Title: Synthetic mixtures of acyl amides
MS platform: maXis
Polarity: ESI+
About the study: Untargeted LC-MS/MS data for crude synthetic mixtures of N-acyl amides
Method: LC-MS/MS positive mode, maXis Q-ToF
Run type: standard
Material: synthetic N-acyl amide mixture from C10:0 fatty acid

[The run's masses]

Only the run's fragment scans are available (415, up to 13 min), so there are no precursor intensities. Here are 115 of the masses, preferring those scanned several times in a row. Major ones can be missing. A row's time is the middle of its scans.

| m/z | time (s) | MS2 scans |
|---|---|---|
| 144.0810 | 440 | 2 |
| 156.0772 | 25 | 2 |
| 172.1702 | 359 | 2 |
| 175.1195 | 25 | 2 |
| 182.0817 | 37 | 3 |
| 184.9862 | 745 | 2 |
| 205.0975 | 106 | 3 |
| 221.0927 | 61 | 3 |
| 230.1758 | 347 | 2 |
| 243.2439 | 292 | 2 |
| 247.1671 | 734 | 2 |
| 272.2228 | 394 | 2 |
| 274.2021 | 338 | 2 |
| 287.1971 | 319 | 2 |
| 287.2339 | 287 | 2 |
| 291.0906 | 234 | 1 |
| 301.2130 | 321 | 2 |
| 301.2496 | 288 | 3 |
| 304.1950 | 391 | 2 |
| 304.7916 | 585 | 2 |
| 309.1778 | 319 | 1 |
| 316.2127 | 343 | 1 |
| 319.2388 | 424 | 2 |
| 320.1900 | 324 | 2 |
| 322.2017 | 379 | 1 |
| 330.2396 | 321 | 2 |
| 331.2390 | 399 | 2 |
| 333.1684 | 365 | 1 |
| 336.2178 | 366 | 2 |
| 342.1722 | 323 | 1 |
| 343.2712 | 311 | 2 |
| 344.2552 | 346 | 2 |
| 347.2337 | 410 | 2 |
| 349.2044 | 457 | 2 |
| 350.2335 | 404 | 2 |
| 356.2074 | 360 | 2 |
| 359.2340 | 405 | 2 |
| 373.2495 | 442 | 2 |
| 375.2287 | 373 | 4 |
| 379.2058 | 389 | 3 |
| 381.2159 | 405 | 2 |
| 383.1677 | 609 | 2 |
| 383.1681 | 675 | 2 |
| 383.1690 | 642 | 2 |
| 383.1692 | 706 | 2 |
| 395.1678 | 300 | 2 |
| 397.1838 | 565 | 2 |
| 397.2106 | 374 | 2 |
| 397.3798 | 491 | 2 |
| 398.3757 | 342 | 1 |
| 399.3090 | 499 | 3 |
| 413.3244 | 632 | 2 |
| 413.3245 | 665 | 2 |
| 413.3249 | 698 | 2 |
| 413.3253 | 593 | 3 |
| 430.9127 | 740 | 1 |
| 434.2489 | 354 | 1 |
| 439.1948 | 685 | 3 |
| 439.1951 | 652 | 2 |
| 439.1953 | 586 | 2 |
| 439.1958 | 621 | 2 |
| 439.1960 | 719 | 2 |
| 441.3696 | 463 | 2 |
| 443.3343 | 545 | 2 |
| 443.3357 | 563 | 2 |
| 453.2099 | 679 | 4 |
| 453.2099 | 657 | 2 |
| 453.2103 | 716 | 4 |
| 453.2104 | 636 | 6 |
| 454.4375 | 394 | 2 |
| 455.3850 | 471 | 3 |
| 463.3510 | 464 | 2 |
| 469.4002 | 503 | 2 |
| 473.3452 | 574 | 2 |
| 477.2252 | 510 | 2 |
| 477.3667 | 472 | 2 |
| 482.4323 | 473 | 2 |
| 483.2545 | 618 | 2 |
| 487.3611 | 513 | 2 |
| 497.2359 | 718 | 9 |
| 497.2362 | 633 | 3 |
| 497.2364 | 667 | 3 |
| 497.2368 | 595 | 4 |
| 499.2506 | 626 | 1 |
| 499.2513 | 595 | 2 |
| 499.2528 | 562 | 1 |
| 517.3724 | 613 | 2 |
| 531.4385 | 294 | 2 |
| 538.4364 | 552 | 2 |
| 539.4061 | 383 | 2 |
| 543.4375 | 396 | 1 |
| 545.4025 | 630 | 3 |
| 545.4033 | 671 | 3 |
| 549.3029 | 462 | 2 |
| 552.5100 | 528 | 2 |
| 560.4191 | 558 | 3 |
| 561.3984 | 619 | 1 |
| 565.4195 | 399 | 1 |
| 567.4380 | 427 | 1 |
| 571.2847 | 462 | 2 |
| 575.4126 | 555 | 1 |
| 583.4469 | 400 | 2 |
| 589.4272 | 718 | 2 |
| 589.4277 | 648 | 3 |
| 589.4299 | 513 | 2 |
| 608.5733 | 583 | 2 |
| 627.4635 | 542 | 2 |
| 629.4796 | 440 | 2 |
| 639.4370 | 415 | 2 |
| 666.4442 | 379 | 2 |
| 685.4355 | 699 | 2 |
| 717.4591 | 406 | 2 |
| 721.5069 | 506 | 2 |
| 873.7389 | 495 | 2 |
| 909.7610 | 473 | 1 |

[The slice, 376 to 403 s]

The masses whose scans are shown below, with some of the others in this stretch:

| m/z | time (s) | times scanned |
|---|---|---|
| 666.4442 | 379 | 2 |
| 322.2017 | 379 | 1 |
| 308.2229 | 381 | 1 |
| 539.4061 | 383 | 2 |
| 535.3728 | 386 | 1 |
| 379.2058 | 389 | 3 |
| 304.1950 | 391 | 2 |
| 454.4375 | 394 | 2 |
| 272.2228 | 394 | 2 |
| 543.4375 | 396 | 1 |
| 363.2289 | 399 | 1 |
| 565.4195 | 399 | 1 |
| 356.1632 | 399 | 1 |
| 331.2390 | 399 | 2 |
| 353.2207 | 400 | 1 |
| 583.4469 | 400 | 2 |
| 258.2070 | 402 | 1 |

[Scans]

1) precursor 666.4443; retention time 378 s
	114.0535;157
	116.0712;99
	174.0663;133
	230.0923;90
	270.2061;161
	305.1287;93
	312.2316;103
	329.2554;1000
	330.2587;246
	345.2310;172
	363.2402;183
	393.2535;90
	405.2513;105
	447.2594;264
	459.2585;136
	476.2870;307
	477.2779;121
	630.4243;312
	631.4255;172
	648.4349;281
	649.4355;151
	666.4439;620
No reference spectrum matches. Formula: undetermined. Mass differences fit H2O to 648.4349, 2 H2O to 630.4243. By mass alone: 116.0712 C5H10NO2+.

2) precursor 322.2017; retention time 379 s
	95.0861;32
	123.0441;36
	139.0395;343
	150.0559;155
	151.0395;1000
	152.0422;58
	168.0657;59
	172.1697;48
C18H28NO4+; most likely C18H27NO4 as [M+H]+. No structure assigned. Estimated probability 0.84.
Annotated peaks: 172.1697: C10H22NO+ loss of C8H6O3 | 168.0657: C8H10NO3+ loss of C10H18O | 151.0395: C8H7O3+ loss of C10H21NO | 150.0559: C8H8NO2+ loss of C10H20O2 | 139.0395: C7H7O3+ loss of C11H21NO

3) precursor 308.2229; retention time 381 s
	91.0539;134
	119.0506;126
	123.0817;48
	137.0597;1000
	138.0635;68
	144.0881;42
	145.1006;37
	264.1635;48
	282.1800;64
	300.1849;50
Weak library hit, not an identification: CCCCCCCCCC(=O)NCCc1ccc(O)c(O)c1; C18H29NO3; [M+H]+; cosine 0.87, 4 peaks. Candidate ion formulas, none certain: C18H30NO3+, score 0.67. The first would be C18H29NO3 as [M+H]+. If C18H30NO3+: assigned ions: 137.0597 C8H9O2+, 123.0817 C8H11O+, 91.0539 C7H7+.

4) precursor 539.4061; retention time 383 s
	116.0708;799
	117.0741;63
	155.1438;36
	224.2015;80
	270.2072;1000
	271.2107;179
The ion is C30H55N2O6+. Estimated probability 0.98.
Annotated peaks: 270.2072: C15H28NO3+ | 224.2015: C14H26NO+ | 116.0708: C5H10NO2+

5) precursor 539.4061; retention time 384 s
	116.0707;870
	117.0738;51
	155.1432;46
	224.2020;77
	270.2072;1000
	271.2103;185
The ion is C30H55N2O6+. Estimated probability 0.98.
Annotated peaks: 270.2072: C15H28NO3+ | 224.2020: C14H26NO+ | 155.1432: C10H19O+ | 116.0707: C5H10NO2+

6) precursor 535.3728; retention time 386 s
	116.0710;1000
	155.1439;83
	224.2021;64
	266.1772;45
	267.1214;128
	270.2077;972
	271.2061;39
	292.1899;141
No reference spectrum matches. Formula: undetermined. By mass alone: 155.1439 C10H19O+, 116.0710 C5H10NO2+.

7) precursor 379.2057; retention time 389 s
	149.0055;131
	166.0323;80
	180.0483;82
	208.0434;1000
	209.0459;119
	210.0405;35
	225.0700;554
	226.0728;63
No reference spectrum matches. Candidate ion formulas, none certain: C20H31N2O3S+, score 0.57. The first would be C20H30N2O3S as [M+H]+. If C20H31N2O3S+: peaks explained: 225.0700 C10H13N2O2S+, 208.0434 C10H10NO2S+, 180.0483 C9H10NOS+, 166.0323 C8H8NOS+, 149.0055 C8H5OS+.

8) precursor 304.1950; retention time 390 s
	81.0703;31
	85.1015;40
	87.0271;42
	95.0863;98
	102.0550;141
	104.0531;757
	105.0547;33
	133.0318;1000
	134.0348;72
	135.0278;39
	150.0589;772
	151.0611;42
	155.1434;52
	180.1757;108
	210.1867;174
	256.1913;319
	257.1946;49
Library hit: CCCCCCCCCC(=O)NC(CCSC)C(=O)O; C15H29NO3S; [M+H]+.
Annotated peaks: 256.1913: C14H26NO3+ loss of CH4S | 210.1867: C13H24NO+ loss of C2H6O2S | 180.1757: C12H22N+ loss of C3H8O3S | 155.1434: C10H19O+ (*C(=O)CCCCCCCCC) | 150.0589: C5H12NO2S+ (*NC(CCSC)C(=O)O) | 133.0318: C5H9O2S+ (*C(CCSC)C(=O)O) | 104.0531: C4H10NS+ | 102.0550: C4H8NO2+ | 95.0863: C7H11+ | 87.0271: C4H7S+ | 85.1015: C6H13+ (*CCCCCC) | 81.0703: C6H9+

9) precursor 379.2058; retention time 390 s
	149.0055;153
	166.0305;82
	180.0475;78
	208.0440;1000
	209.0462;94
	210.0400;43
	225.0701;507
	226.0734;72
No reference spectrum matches. Candidate ion formulas, none certain: C20H31N2O3S+, score 0.36.

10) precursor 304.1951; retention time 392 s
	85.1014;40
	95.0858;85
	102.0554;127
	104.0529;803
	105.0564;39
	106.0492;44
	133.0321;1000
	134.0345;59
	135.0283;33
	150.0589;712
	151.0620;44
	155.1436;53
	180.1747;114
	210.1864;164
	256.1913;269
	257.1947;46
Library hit: C(CCC)CCCCCC(=O)NC(CCSC)C(=O)O; C15H29NO3S; [M+H]+.
Annotated peaks: 256.1913: C14H26NO3+ loss of CH4S | 210.1864: C13H24NO+ loss of C2H6O2S | 180.1747: C12H22N+ loss of C3H8O3S | 155.1436: C10H19O+ (*C(=O)CCCCCCCCC) | 150.0589: C5H12NO2S+ (*NC(CCSC)C(=O)O) | 133.0321: C5H9O2S+ (*C(CCSC)C(=O)O) | 106.0492: C3H8NO3+ loss of C12H22S | 104.0529: C4H10NS+ | 102.0554: C4H8NO2+ | 95.0858: C7H11+ | 85.1014: C6H13+ (*CCCCCC)

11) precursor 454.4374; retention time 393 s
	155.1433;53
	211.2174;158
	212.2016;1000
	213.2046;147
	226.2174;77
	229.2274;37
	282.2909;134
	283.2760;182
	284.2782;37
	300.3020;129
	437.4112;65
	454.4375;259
Formula only (level 4): C27H55N3O2, [M+H]+.
Annotated peaks: 454.4375: C27H56N3O2+ (precursor) | 437.4112: C27H53N2O2+ loss of NH3 | 300.3020: C17H38N3O+ loss of C10H18O | 283.2760: C17H35N2O+ loss of C10H21NO | 282.2909: C17H36N3+ loss of C10H20O2 | 226.2174: C14H28NO+ | 212.2016: C13H26NO+ | 211.2174: C13H27N2+ | 155.1433: C10H19O+

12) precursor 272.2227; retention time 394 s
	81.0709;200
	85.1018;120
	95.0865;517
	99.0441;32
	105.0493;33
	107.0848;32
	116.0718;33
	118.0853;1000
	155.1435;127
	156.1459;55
Tentative composition C15H30NO3+. This spectrum alone may not be enough to confirm it.

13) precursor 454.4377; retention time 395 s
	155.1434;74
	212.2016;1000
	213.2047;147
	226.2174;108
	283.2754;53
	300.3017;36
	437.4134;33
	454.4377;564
Level 4: C27H55N3O2 | [M+H]+.
Annotated peaks: 454.4377: C27H56N3O2+ (precursor) | 283.2754: C17H35N2O+ loss of C10H21NO | 226.2174: C14H28NO+ | 212.2016: C13H26NO+ | 155.1434: C10H19O+

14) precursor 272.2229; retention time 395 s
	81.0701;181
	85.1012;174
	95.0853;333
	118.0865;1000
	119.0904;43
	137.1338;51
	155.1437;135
The ion is C15H30NO3+. Estimated probability 1.00.
Annotated peaks: 155.1437: C10H19O+ loss of C5H11NO2 | 137.1338: C10H17+ loss of C5H13NO3 | 118.0865: C5H12NO2+ loss of C10H18O | 95.0853: C7H11+ loss of C8H19NO3 | 85.1012: C6H13+ loss of C9H17NO3 | 81.0701: C6H9+ loss of C9H21NO3

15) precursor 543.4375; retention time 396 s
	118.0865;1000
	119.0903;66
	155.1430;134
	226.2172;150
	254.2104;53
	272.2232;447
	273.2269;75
The ion is C30H59N2O6+. Estimated probability 1.00.
Structure candidates for C15H29NO3 [2M+H]+, most likely first: 2-(decanoylamino)pentanoic acid, CCCCCCCCCC(=O)NC(CCC)C(=O)O (28%) | Val-C10:0, CCCCCCCCCC(=O)NC(C(=O)O)C(C)C (in silico) (5%) | something else (67%)
Annotated peaks: 272.2232: C15H30NO3+ | 226.2172: C14H28NO+ | 155.1430: C10H19O+ | 118.0865: C5H12NO2+

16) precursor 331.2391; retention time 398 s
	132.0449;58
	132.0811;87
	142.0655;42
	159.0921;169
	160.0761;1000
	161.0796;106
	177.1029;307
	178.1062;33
C20H31N2O2+; most likely C20H30N2O2 as [M+H]+. No structure assigned. Estimated probability 0.98.
Annotated peaks: 177.1029: C10H13N2O+ loss of C10H18O | 160.0761: C10H10NO+ loss of C10H21NO | 159.0921: C10H11N2+ loss of C10H20O2 | 142.0655: C10H8N+ loss of C10H23NO2 | 132.0811: C9H10N+ loss of C11H21NO2 | 132.0449: C8H6NO+ loss of C12H25NO

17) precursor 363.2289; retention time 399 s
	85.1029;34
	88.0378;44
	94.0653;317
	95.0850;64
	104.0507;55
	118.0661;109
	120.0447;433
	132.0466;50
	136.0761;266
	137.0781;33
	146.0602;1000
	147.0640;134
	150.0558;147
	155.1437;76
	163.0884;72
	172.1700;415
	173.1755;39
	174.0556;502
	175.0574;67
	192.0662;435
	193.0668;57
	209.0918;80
[M+H]+ of C20H30N2O4, probably 4-(2-aminophenyl)-2-(decanoylamino)-4-oxobutanoic acid, CCCCCCCCCC(=O)NC(CC(=O)c1ccccc1N)C(=O)O. Estimated probability 0.77. Likely class: Organooxygen compounds.
Structure candidates for C20H30N2O4 [M+H]+, most likely first: 4-(2-aminophenyl)-2-(decanoylamino)-4-oxobutanoic acid, CCCCCCCCCC(=O)NC(CC(=O)c1ccccc1N)C(=O)O (77%) | something else (23%)
Annotated peaks: 209.0918: C10H13N2O3+ (*NC(CC(=O)c1ccccc1N)C(=O)O) | 192.0662: C10H10NO3+ (*C(CC(=O)c1ccccc1N)C(=O)O) | 174.0556: C10H8NO2+ loss of C10H23NO2 | 172.1700: C10H22NO+ (*NC(=O)CCCCCCCCC) | 155.1437: C10H19O+ (*C(=O)CCCCCCCCC) | 150.0558: C8H8NO2+ | 146.0602: C9H8NO+ | 136.0761: C8H10NO+ (*CC(=O)c1ccccc1N) | 120.0447: C7H6NO+ (*C(=O)c1ccccc1N) | 118.0661: C8H8N+ | 104.0507: C7H6N+ | 95.0850: C7H11+ | 94.0653: C6H8N+ (*c1ccccc1N)

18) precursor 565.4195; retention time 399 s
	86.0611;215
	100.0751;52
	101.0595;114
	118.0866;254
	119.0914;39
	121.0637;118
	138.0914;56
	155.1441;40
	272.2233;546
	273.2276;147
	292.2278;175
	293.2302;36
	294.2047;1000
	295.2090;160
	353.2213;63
C30H58N2NaO6+; most likely C15H29NO3 as [2M+Na]+. No structure assigned. Another ion of the same compound would help confirm this. Estimated probability 0.91.
Annotated peaks: 294.2047: C15H29NNaO3+ | 292.2278: C18H30NO2+ | 272.2233: C15H30NO3+ | 138.0914: C8H12NO+ | 121.0637: C6H10NaO+ | 118.0866: C5H12NO2+ | 101.0595: C5H9O2+ | 100.0751: C5H10NO+ | 86.0611: C4H8NO+

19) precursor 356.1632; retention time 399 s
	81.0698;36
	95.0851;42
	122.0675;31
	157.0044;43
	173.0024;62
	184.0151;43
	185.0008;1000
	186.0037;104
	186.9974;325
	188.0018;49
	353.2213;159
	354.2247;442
Tentative composition C18H27ClNO4+. Some main peaks are unassigned, so the spectrum may be mixed.

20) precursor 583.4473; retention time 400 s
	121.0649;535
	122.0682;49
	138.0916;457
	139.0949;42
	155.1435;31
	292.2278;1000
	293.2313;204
The ion is C36H59N2O4+. Estimated probability 0.97.
Annotated peaks: 292.2278: C18H30NO2+ | 138.0916: C8H12NO+ | 121.0649: C8H9O+

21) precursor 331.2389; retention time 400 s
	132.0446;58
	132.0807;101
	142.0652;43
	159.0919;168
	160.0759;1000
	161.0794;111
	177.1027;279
C20H31N2O2+; most likely C20H30N2O2 as [M+H]+. No structure assigned. Estimated probability 0.98.
Annotated peaks: 177.1027: C10H13N2O+ loss of C10H18O | 160.0759: C10H10NO+ loss of C10H21NO | 159.0919: C10H11N2+ loss of C10H20O2 | 142.0652: C10H8N+ loss of C10H23NO2 | 132.0807: C9H10N+ loss of C11H21NO2 | 132.0446: C8H6NO+ loss of C12H25NO

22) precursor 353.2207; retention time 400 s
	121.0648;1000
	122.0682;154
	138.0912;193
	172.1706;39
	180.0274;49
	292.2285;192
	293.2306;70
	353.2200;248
Elutes with scan 16, and the two masses fit one molecule, C20H30N2O2, as [M+H]+ there and [M+Na]+ here. The ion is then C20H30N2NaO2+.
Annotated peaks: 138.0912: C8H12NO+ | 121.0648: C8H9O+

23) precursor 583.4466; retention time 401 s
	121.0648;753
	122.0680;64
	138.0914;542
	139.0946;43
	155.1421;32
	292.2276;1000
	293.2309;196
The ion is C36H59N2O4+. Estimated probability 0.97.
Annotated peaks: 292.2276: C18H30NO2+ | 138.0914: C8H12NO+ | 121.0648: C8H9O+

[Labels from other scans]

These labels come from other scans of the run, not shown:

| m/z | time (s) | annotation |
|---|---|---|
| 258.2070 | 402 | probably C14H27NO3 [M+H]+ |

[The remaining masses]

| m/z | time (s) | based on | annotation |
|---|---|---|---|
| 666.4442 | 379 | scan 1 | unlabelled |
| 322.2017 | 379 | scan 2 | probably C18H27NO4 [M+H]+ |
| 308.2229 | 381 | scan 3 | unlabelled |
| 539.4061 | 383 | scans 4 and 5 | C30H55N2O6+ |
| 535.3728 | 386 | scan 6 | unlabelled |
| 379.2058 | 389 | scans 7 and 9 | unlabelled |
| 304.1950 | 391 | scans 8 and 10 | putatively CCCCCCCCCC(=O)NC(CCSC)C(=O)O, C15H29NO3S [M+H]+ |
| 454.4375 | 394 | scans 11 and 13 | probably C27H55N3O2 [M+H]+ |
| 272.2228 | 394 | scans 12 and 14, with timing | probably [M+H]+ of the molecule that gives 565.4195 (C15H29NO3) |
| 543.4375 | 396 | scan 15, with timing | probably [2M+H]+ of the molecule that gives 565.4195 (C15H29NO3) |
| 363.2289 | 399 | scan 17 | likely 4-(2-aminophenyl)-2-(decanoylamino)-4-oxobutanoic acid, C20H30N2O4 [M+H]+ |
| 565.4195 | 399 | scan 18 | probably C15H29NO3 [2M+Na]+ |
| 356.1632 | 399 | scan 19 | tentatively C18H27ClNO4+ (the spectrum may be mixed) |
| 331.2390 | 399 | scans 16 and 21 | probably C20H30N2O2 [M+H]+ |
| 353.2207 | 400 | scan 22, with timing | probably [M+Na]+ of the molecule that gives 331.2390 (C20H30N2O2) |
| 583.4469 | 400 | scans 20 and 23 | C36H59N2O4+ |

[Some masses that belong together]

- At 399 s, 3 masses probably come from one molecule, C15H29NO3: 565.4195 [2M+Na]+, 272.2228 [M+H]+ and 543.4375 [2M+H]+.
- At 399 s, 2 masses probably come from one molecule, C20H30N2O2: 331.2390 [M+H]+ and 353.2207 [M+Na]+.